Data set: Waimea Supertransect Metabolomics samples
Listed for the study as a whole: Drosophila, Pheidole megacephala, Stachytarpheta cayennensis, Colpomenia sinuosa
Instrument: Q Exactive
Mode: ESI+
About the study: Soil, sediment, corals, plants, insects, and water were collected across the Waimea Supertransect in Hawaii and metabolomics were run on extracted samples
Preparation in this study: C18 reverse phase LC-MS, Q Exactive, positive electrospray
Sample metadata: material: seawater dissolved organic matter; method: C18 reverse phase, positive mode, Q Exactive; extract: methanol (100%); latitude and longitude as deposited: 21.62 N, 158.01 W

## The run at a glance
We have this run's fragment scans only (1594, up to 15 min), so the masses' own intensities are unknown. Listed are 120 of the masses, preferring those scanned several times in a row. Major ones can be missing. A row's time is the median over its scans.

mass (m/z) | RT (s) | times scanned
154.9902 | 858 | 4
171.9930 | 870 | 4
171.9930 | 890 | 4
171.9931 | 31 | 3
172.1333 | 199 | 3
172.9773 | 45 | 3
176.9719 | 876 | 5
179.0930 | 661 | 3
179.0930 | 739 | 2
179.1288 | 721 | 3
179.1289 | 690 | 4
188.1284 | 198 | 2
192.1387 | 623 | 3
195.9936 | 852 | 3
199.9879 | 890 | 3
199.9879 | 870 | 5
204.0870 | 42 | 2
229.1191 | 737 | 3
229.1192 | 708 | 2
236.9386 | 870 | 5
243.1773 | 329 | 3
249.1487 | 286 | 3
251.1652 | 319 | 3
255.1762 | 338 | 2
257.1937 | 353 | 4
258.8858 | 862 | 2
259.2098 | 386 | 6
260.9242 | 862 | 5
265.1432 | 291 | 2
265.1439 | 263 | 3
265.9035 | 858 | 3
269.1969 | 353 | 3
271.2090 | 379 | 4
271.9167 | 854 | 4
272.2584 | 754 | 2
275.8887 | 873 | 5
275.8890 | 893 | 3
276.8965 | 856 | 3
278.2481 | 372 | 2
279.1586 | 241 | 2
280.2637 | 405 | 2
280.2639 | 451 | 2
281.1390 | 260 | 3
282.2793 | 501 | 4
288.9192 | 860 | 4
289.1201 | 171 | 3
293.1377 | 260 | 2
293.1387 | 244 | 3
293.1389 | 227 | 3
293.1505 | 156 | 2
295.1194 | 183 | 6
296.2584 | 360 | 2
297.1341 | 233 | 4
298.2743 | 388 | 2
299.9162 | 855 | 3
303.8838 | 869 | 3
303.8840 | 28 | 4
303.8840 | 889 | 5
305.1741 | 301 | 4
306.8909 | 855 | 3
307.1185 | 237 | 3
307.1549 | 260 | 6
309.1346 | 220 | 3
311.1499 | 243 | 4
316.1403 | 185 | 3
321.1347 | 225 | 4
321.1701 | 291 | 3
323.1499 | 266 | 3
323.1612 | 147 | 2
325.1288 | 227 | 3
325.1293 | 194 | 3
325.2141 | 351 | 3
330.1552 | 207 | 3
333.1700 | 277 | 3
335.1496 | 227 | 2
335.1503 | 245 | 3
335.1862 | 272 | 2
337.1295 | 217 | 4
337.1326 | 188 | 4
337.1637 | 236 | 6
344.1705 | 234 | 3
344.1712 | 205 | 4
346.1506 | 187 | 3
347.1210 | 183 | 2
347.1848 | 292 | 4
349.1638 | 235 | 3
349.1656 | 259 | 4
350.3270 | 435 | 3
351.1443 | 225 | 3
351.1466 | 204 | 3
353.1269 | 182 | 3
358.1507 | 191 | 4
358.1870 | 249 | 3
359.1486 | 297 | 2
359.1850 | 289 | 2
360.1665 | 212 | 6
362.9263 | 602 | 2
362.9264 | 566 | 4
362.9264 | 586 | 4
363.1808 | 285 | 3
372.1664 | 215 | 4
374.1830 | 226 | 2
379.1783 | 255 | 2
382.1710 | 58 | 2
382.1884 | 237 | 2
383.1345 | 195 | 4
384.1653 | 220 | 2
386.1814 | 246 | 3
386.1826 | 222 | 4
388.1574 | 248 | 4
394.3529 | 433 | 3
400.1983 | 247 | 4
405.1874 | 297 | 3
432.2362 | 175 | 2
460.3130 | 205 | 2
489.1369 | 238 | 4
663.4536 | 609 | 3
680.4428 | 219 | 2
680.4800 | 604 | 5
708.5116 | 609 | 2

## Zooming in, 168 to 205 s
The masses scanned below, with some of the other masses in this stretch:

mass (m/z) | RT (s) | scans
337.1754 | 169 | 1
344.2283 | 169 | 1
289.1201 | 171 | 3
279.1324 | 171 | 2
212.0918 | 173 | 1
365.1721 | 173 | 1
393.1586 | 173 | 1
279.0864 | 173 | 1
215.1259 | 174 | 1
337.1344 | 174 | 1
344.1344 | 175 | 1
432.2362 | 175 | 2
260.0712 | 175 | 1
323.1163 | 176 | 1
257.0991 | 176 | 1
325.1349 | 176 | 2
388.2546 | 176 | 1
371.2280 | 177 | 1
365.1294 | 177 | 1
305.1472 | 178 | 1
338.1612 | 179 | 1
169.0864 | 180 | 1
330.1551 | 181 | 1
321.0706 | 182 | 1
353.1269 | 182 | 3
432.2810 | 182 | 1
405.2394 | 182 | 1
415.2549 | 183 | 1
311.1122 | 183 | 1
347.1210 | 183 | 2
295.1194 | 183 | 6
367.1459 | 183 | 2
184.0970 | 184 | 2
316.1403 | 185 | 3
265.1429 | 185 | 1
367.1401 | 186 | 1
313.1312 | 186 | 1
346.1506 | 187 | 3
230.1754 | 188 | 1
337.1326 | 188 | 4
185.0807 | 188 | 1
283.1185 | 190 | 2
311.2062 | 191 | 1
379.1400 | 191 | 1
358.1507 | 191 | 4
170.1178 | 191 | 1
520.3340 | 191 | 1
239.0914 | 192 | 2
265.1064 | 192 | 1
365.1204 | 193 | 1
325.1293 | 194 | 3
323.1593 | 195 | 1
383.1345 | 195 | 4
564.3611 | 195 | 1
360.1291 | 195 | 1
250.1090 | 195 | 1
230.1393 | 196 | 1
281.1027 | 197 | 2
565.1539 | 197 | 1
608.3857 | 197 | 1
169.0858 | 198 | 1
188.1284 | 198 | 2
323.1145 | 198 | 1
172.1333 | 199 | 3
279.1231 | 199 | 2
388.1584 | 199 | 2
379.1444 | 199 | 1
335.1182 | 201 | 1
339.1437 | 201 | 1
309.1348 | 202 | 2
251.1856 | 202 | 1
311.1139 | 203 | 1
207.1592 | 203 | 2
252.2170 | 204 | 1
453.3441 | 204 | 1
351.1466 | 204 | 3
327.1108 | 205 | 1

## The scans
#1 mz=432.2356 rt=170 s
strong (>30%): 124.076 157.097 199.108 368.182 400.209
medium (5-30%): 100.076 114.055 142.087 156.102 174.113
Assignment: Neutral losses: CH4O to 400.209. By mass alone: 114.055 C5H8NO2+. Tentative formulas, best first: C19H34N3O8+, score 0.12. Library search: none.

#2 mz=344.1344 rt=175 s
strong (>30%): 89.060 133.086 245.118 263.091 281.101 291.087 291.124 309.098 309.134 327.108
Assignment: C15H22NO8+; most likely C15H18O8 as [M+NH4]+. No structure assigned. Confidence 0.96.
Assigned peaks:
- 327.108: C15H19O8+
- 309.098: C15H17O7+
- 291.087: C15H15O6+
- 281.101: C14H17O6+
- 263.091: C14H15O5+
- 133.086: C6H13O3+
- 89.060: C4H9O2+

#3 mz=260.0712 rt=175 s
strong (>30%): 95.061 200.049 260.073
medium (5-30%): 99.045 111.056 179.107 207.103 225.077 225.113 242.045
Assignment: Neutral losses: C2H4O2 to 200.049. By mass alone: 111.056 C5H7N2O+, 95.061 C5H7N2+. No formula scored well. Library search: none.

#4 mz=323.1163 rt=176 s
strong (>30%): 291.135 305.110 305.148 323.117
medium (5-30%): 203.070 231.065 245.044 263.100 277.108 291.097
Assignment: No formula scored well. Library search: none.

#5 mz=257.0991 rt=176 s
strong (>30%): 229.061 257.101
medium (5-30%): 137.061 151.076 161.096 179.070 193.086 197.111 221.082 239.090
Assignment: Best ion formula, uncertain: C10H18NaO6+. Another ion of the same compound would help confirm this. Confidence 0.75.
Assigned peaks:
- 257.101: precursor
- 239.090: C10H16NaO5+
- 179.070: C10H11O3+
- 151.076: C9H11O2+
- 137.061: C8H9O2+

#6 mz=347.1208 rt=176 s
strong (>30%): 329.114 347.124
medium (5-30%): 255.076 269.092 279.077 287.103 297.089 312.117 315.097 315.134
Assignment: Best ion formula, uncertain: C17H19N2O6+. Confidence 0.71.
Assigned peaks:
- 347.124: precursor
- 329.114: C17H17N2O5+
- 315.097: C16H15N2O5+
- 297.089: C16H13N2O4+
- 287.103: C15H15N2O4+
- 279.077: C16H11N2O3+
- 269.092: C15H13N2O3+
- 255.076: C14H11N2O3+

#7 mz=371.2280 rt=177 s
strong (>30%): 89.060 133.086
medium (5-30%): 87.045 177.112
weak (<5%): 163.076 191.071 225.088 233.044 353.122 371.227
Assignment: [M+H]+ of C16H34O9, probably Octaethylene glycol, OCCOCCOCCOCCOCCOCCOCCOCCO. Confidence 0.88. Class: Organooxygen compounds.
Structure candidates for C16H34O9 [M+H]+, most likely first:
- Octaethylene glycol, OCCOCCOCCOCCOCCOCCOCCOCCO, p=0.88
- other, p=0.12
Assigned peaks:
- 371.227: precursor
- 177.112: C8H17O4+ from *CCOCCOCCOCCO
- 133.086: C6H13O3+ from *CCOCCOCCO
- 89.060: C4H9O2+ from *CCOCCO
- 87.045: C4H7O2+

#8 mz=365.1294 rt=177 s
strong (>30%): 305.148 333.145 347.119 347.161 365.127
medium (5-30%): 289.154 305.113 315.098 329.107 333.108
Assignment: Best ion formula, uncertain: C18H22ClN2O4+. This scan alone may not settle the call. Confidence 0.68.
Structure candidates for C18H21ClN2O4 [M+H]+, most likely first:
- COCC1CCCN1C(=O)c1onc(-c2ccc(Cl)cc2)c1C(C)O, p=0.24
- COCC1CCCN1C(=O)c1c(-c2ccc(Cl)cc2)noc1C(C)O, p=0.18
- other, p=0.58
Assigned peaks:
- 365.127: precursor
- 347.119: C18H20ClN2O3+
- 329.107: C18H18ClN2O2+
- 305.148: C16H21N2O4+
- 289.154: C16H21N2O3+

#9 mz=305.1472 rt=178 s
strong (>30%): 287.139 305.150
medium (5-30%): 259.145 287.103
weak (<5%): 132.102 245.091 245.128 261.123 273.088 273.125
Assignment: Best ion formula, uncertain: C16H21N2O4+. This scan alone may not settle the call. Confidence 0.66.
Assigned peaks:
- 305.150: precursor
- 287.139: C16H19N2O3+
- 273.125: C15H17N2O3+
- 261.123: C14H17N2O3+
- 259.145: C15H19N2O2+
- 245.128: C14H17N2O2+
- 245.091: C13H13N2O3+
- 132.102: C6H14NO2+

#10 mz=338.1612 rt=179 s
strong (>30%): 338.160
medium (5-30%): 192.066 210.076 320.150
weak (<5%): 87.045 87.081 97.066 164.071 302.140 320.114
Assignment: Best ion formula, uncertain: C17H24NO6+. This scan alone may not settle the call. Confidence 0.62.
Assigned peaks:
- 338.160: precursor
- 320.150: C17H22NO5+
- 302.140: C17H20NO4+
- 210.076: C10H12NO4+
- 192.066: C10H10NO3+
- 164.071: C9H10NO2+
- 97.066: C6H9O+
- 87.081: C5H11O+
- 87.045: C4H7O2+

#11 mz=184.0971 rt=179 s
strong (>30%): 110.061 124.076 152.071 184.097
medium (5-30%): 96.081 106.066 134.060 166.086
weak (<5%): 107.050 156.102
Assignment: C9H14NO3+; most likely C9H13NO3 as [M+H]+. No structure assigned. Confidence 0.82.
Assigned peaks:
- 184.097: precursor
- 166.086: C9H12NO2+
- 156.102: C8H14NO2+
- 152.071: C8H10NO2+
- 134.060: C8H8NO+
- 124.076: C7H10NO+
- 110.061: C6H8NO+
- 106.066: C7H8N+
- 96.081: C6H10N+

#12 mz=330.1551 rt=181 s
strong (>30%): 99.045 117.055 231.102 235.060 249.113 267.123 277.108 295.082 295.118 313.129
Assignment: Best ion formula, uncertain: C15H24NO7+. This scan alone may not settle the call. Confidence 0.83.
Assigned peaks:
- 313.129: C15H21O7+
- 295.118: C15H19O6+
- 277.108: C15H17O5+
- 267.123: C14H19O5+
- 249.113: C14H17O4+
- 235.060: C12H11O5+
- 231.102: C14H15O3+
- 117.055: C5H9O3+
- 99.045: C5H7O2+

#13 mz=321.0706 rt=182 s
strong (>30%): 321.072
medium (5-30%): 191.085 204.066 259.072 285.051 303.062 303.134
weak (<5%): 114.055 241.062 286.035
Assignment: Neutral losses: H2O to 303.062, H2O + NH3 to 286.035, 2 H2O to 285.051. Tentative formulas, best first: C15H14FN2O3S+, score 0.62; C14H13N2O7+, score 0.34. Top candidate: [M+H]+ of C15H13FN2O3S. Assuming C15H14FN2O3S+: assigned product ions: 303.062 C15H12FN2O2S+, 286.035 C15H9FNO2S+, 285.051 C15H10FN2OS+, 259.072 C14H12FN2S+, 241.062 C13H9N2O3+, 204.066 C11H10NO3+, 114.055 C5H8NO2+. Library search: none.

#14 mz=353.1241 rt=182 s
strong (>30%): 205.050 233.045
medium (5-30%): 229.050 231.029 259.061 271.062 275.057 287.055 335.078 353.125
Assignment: Reads as metal adduct ion. Confidence 0.61.

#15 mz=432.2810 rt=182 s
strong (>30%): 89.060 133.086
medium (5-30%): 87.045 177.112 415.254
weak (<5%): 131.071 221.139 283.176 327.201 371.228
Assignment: [M+NH4]+ of C18H38O10, probably Nonaethylene glycol, OCCOCCOCCOCCOCCOCCOCCOCCOCCO. Confidence 0.88. Class: Organooxygen compounds.
Structure candidates for C18H38O10 [M+NH4]+, most likely first:
- Nonaethylene glycol, OCCOCCOCCOCCOCCOCCOCCOCCOCCO, p=0.88
- other, p=0.12
Assigned peaks:
- 415.254: C18H39O10+
- 177.112: C8H17O4+ from *CCOCCOCCOCCO
- 133.086: C6H13O3+ from *CCOCCOCCO
- 89.060: C4H9O2+ from *CCOCCO
- 87.045: C4H7O2+

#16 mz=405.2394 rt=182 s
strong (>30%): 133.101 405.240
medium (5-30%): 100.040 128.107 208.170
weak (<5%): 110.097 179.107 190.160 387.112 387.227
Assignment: Best ion formula, uncertain: C22H33N2O5+. Confidence 0.65.
Assigned peaks:
- 405.240: precursor
- 387.227: C22H31N2O4+
- 208.170: C13H22NO+
- 190.160: C13H20N+
- 179.107: C11H15O2+
- 133.101: C10H13+
- 128.107: C7H14NO+
- 110.097: C7H12N+
- 100.040: C4H6NO2+

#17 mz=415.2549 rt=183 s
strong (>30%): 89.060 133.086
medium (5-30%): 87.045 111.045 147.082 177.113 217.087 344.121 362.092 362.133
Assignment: Comes out with scan 15, and together they fit one molecule, C18H38O10, as [M+NH4]+ there and [M+H]+ here. [M+H]+ of C18H38O10, probably Nonaethylene glycol, OCCOCCOCCOCCOCCOCCOCCOCCOCCO. Confidence 0.83.
Structure candidates for C18H38O10 [M+H]+, most likely first:
- Nonaethylene glycol, OCCOCCOCCOCCOCCOCCOCCOCCOCCO, p=0.83
- other, p=0.17
Assigned peaks:
- 217.087: C13H13O3+
- 177.113: C8H17O4+ from *CCOCCOCCOCCO
- 147.082: C10H11O+
- 133.086: C6H13O3+ from *CCOCCOCCO
- 111.045: C6H7O2+
- 89.060: C4H9O2+ from *CCOCCO
- 87.045: C4H7O2+

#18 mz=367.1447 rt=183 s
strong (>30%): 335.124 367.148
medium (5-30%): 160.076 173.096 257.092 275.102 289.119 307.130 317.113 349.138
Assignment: Reads as metal adduct ion. Confidence 0.53.

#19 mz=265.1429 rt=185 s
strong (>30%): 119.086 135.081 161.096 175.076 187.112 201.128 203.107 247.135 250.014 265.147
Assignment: The ion is C15H21O4+. This scan alone may not settle the call. Confidence 0.98.
Assigned peaks:
- 265.147: precursor
- 247.135: C15H19O3+
- 203.107: C13H15O2+
- 201.128: C14H17O+
- 187.112: C13H15O+
- 175.076: C11H11O2+
- 161.096: C11H13O+
- 135.081: C9H11O+
- 119.086: C9H11+

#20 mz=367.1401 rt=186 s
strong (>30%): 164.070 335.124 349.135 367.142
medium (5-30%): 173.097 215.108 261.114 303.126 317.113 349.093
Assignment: Best ion formula, uncertain: C18H23O8+. Confidence 0.58.
Structure candidates for C18H22O8 [M+H]+, most likely first:
- 2-[[4-(2,4-dicarboxybutyl)phenyl]methyl]pentanedioic acid, O=C(O)CCC(Cc1ccc(CC(CCC(=O)O)C(=O)O)cc1)C(=O)O, p=0.14
- other, p=0.86
Assigned peaks:
- 367.142: precursor
- 303.126: C17H19O5+
- 261.114: C15H17O4+
- 215.108: C14H15O2+
- 173.097: C12H13O+

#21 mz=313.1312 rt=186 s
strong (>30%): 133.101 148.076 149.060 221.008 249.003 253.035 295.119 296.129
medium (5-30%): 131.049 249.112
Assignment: By mass alone: 133.101 C10H13+. No formula scored well. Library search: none.

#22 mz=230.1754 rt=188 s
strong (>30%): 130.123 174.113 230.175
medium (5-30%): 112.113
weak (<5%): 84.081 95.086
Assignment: [M+H]+ of C12H23NO3, probably Icaridin, CCC(C)OC(=O)N1CCCCC1CCO. Confidence 0.81. Class: Piperidines.
Structure candidates for C12H23NO3 [M+H]+, most likely first:
- Icaridin, CCC(C)OC(=O)N1CCCCC1CCO, p=0.81
- other, p=0.19
Assigned peaks:
- 230.175: precursor
- 174.113: C8H16NO3+ from *OC(=O)N1CCCCC1CCO
- 130.123: C7H16NO+ from *N1CCCCC1CCO
- 112.113: C7H14N+

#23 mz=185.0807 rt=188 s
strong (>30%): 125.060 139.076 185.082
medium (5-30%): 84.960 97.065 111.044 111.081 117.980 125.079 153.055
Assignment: C9H13O4+; most likely C9H12O4 as [M+H]+. No structure assigned. Confidence 0.71.
Structure candidates for C9H12O4 [M+H]+, most likely first:
- Xylapyrone F, COc1cc(CCCO)oc(=O)c1, p=0.06
- 5-(1-hydroxypropan-2-yl)-4-methoxypyran-2-one, COc1cc(=O)occ1C(C)CO, p=0.06
- nigrosporione A, COC1=CC(=O)C2(C)COC(O)C12, p=0.05
- other, p=0.83
Assigned peaks:
- 185.082: precursor
- 153.055: C8H9O3+
- 139.076: C8H11O2+
- 125.060: C7H9O2+
- 111.081: C7H11O+
- 111.044: C6H7O2+
- 97.065: C6H9O+

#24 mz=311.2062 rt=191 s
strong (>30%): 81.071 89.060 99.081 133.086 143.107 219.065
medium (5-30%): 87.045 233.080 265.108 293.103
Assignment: Best ion formula, uncertain: C14H31O7+. This scan alone may not settle the call. Confidence 0.71.
Assigned peaks:
- 143.107: C8H15O2+
- 133.086: C6H13O3+
- 99.081: C6H11O+
- 89.060: C4H9O2+
- 87.045: C4H7O2+
- 81.071: C6H9+

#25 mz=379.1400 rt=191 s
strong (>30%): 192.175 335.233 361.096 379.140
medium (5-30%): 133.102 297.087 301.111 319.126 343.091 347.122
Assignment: Best ion formula, uncertain: C19H23O8+. This scan alone may not settle the call. Much of the strong signal is not assigned to this ion.

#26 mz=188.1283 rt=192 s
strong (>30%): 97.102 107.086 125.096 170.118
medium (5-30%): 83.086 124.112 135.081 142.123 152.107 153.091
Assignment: [M+H]+ of C9H17NO3; best candidate, uncertain: 9-amino-9-oxononanoic acid, NC(=O)CCCCCCCC(=O)O. Confidence 0.53. Class: Fatty Acyls.
Structure candidates for C9H17NO3 [M+H]+, most likely first:
- 9-amino-9-oxononanoic acid, NC(=O)CCCCCCCC(=O)O, p=0.53
- 8-amino-7-oxononanoic acid, CC(N)C(=O)CCCCCC(=O)O, p=0.07
- 8-amino-2-methyl-8-oxooctanoic acid, CC(CCCCCC(N)=O)C(=O)O, p=0.05
- other, p=0.35
Assigned peaks:
- 170.118: C9H16NO2+
- 153.091: C9H13O2+
- 152.107: C9H14NO+
- 142.123: C8H16NO+
- 135.081: C9H11O+
- 125.096: C8H13O+
- 124.112: C8H14N+
- 107.086: C8H11+
- 97.102: C7H13+
- 83.086: C6H11+

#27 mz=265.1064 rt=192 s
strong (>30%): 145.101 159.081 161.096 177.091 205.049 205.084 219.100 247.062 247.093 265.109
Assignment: C14H17O5+; most likely C14H16O5 as [M+H]+. No structure assigned. Confidence 0.72.
Assigned peaks:
- 265.109: precursor
- 205.049: C11H9O4+
- 177.091: C11H13O2+
- 161.096: C11H13O+
- 159.081: C11H11O+
- 145.101: C11H13+

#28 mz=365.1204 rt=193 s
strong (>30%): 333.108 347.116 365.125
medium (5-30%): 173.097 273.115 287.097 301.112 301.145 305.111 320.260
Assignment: Best ion formula, uncertain: C18H21O8+. This scan alone may not settle the call. Confidence 0.72.
Assigned peaks:
- 365.125: precursor
- 347.116: C18H19O7+
- 273.115: C16H17O4+
- 173.097: C12H13O+

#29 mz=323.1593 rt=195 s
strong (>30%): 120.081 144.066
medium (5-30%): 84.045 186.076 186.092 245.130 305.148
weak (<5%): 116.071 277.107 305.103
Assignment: Neutral losses: C8H13NO5 to 120.081. Tentative formulas, best first: C16H23N2O5+, score 0.52. Top candidate: [M+H]+ of C16H22N2O5. Assuming C16H23N2O5+: assigned ions: 245.130 C14H17N2O2+, 186.092 C12H12NO+, 186.076 C8H12NO4+, 144.066 C6H10NO3+, 120.081 C8H10N+, 84.045 C4H6NO+. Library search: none.

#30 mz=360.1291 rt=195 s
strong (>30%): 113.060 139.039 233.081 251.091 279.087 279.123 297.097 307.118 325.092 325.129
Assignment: Reads as metal adduct ion. Confidence 0.60.

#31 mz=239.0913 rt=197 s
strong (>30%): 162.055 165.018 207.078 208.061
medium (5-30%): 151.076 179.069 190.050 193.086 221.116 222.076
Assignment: The ion is C12H15O5+. This scan alone may not settle the call.

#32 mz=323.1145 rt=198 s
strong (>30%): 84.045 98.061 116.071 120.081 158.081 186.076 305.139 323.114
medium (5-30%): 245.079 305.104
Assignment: Neutral losses: H2O to 305.104. By mass alone: 120.081 C8H10N+, 116.071 C5H10NO2+, 84.045 C4H6NO+. No formula scored well. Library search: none.

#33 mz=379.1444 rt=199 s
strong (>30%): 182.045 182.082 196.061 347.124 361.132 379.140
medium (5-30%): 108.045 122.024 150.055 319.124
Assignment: Neutral losses: C2H4O2 to 319.124. Tentative formulas, best first: C19H21F2N2O4+, score 0.72; C17H23N4O4S+, score 0.28. Top candidate: [M+H]+ of C19H20F2N2O4. Assuming C19H21F2N2O4+: fragment formulas: 347.124 C18H17F2N2O3+, 319.124 C17H17F2N2O2+, 196.061 C9H10NO4+, 182.045 C8H8NO4+, 150.055 C8H8NO2+. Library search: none.

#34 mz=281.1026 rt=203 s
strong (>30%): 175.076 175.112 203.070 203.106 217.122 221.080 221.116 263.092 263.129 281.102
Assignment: The ion is C14H17O6+. Confidence 0.94.
Assigned peaks:
- 281.102: precursor
- 263.092: C14H15O5+
- 203.106: C13H15O2+
- 203.070: C12H11O3+
- 175.112: C12H15O+
- 175.076: C11H11O2+

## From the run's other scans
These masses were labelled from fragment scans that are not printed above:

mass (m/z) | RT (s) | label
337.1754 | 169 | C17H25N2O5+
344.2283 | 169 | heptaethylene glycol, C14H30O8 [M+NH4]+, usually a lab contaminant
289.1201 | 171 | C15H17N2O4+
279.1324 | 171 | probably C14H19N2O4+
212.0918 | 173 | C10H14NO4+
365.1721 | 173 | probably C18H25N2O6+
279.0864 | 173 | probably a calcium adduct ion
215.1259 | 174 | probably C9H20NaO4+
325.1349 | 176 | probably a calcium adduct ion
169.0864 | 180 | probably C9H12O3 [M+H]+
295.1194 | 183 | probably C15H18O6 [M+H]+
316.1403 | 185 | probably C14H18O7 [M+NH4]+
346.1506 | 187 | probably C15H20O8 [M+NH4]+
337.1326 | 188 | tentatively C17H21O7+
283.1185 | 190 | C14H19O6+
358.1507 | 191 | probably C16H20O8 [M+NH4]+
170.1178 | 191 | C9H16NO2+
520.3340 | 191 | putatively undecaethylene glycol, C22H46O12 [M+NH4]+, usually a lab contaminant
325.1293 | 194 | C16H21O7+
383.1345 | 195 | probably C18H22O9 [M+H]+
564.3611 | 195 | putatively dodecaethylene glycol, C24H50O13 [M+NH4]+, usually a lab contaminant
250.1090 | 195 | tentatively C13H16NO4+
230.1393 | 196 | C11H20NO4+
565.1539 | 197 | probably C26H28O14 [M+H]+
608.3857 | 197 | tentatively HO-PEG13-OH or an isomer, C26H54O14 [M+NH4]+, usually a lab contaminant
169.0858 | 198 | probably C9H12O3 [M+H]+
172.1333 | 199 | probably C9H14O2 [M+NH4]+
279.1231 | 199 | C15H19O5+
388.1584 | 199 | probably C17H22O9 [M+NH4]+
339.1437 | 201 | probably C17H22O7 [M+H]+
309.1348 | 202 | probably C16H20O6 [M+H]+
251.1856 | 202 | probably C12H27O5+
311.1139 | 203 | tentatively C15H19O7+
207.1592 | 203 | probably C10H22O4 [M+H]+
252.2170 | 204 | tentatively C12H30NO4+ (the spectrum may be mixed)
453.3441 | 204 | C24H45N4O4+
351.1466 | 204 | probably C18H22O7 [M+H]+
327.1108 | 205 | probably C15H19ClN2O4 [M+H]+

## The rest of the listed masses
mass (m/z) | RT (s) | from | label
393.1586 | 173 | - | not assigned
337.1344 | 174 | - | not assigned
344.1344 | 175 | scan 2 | probably C15H18O8 [M+NH4]+
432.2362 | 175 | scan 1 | not assigned
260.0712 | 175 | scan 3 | not assigned
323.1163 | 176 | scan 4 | not assigned
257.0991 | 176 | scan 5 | tentatively C10H18NaO6+
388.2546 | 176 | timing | probably [M+NH4]+ of the molecule that gives 371.2280 (likely Octaethylene glycol), usually a lab contaminant
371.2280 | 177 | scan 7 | likely Octaethylene glycol, C16H34O9 [M+H]+, usually a lab contaminant
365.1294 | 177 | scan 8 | tentatively C18H22ClN2O4+
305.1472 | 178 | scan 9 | tentatively C16H21N2O4+
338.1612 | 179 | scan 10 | tentatively C17H24NO6+
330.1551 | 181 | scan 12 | tentatively C15H24NO7+
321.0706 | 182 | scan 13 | not assigned
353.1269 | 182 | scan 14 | probably a metal adduct ion
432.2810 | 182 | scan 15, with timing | probably [M+NH4]+ of the molecule that gives 415.2549 (likely Nonaethylene glycol), usually a lab contaminant
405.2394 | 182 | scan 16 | tentatively C22H33N2O5+
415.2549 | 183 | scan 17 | likely Nonaethylene glycol, C18H38O10 [M+H]+, usually a lab contaminant
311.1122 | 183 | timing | probably [M+H-H2O]+ of the molecule that gives 346.1506 (C15H20O8)
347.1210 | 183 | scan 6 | tentatively C17H19N2O6+
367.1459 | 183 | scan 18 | probably a metal adduct ion
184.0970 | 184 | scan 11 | probably C9H13NO3 [M+H]+
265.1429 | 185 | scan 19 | probably C15H21O4+
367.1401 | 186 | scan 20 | tentatively C18H23O8+
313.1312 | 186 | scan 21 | not assigned
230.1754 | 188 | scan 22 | likely Icaridin, C12H23NO3 [M+H]+
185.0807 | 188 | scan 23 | probably C9H12O4 [M+H]+
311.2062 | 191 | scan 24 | tentatively C14H31O7+
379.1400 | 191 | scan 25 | tentatively C19H23O8+ (the spectrum may be mixed)
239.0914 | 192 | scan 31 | probably C12H15O5+
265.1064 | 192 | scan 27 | probably C14H16O5 [M+H]+
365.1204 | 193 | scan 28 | tentatively C18H21O8+
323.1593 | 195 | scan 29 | not assigned
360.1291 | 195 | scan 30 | probably a metal adduct ion
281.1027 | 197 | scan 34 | C14H17O6+
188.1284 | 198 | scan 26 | tentatively 9-amino-9-oxononanoic acid, C9H17NO3 [M+H]+
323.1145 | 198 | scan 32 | not assigned
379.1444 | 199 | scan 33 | not assigned
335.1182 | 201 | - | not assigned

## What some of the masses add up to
- At 177 s, 2 masses probably come from one molecule, likely Octaethylene glycol (C16H34O9), usually a lab contaminant: 371.2280 [M+H]+ and 388.2546 [M+NH4]+.
- At 183 s, 2 masses probably come from one molecule, likely Nonaethylene glycol (C18H38O10), usually a lab contaminant: 415.2549 [M+H]+ and 432.2810 [M+NH4]+.
- At 187 s, 2 masses probably come from one molecule, C15H20O8: 346.1506 [M+NH4]+ and 311.1122 [M+H-H2O]+.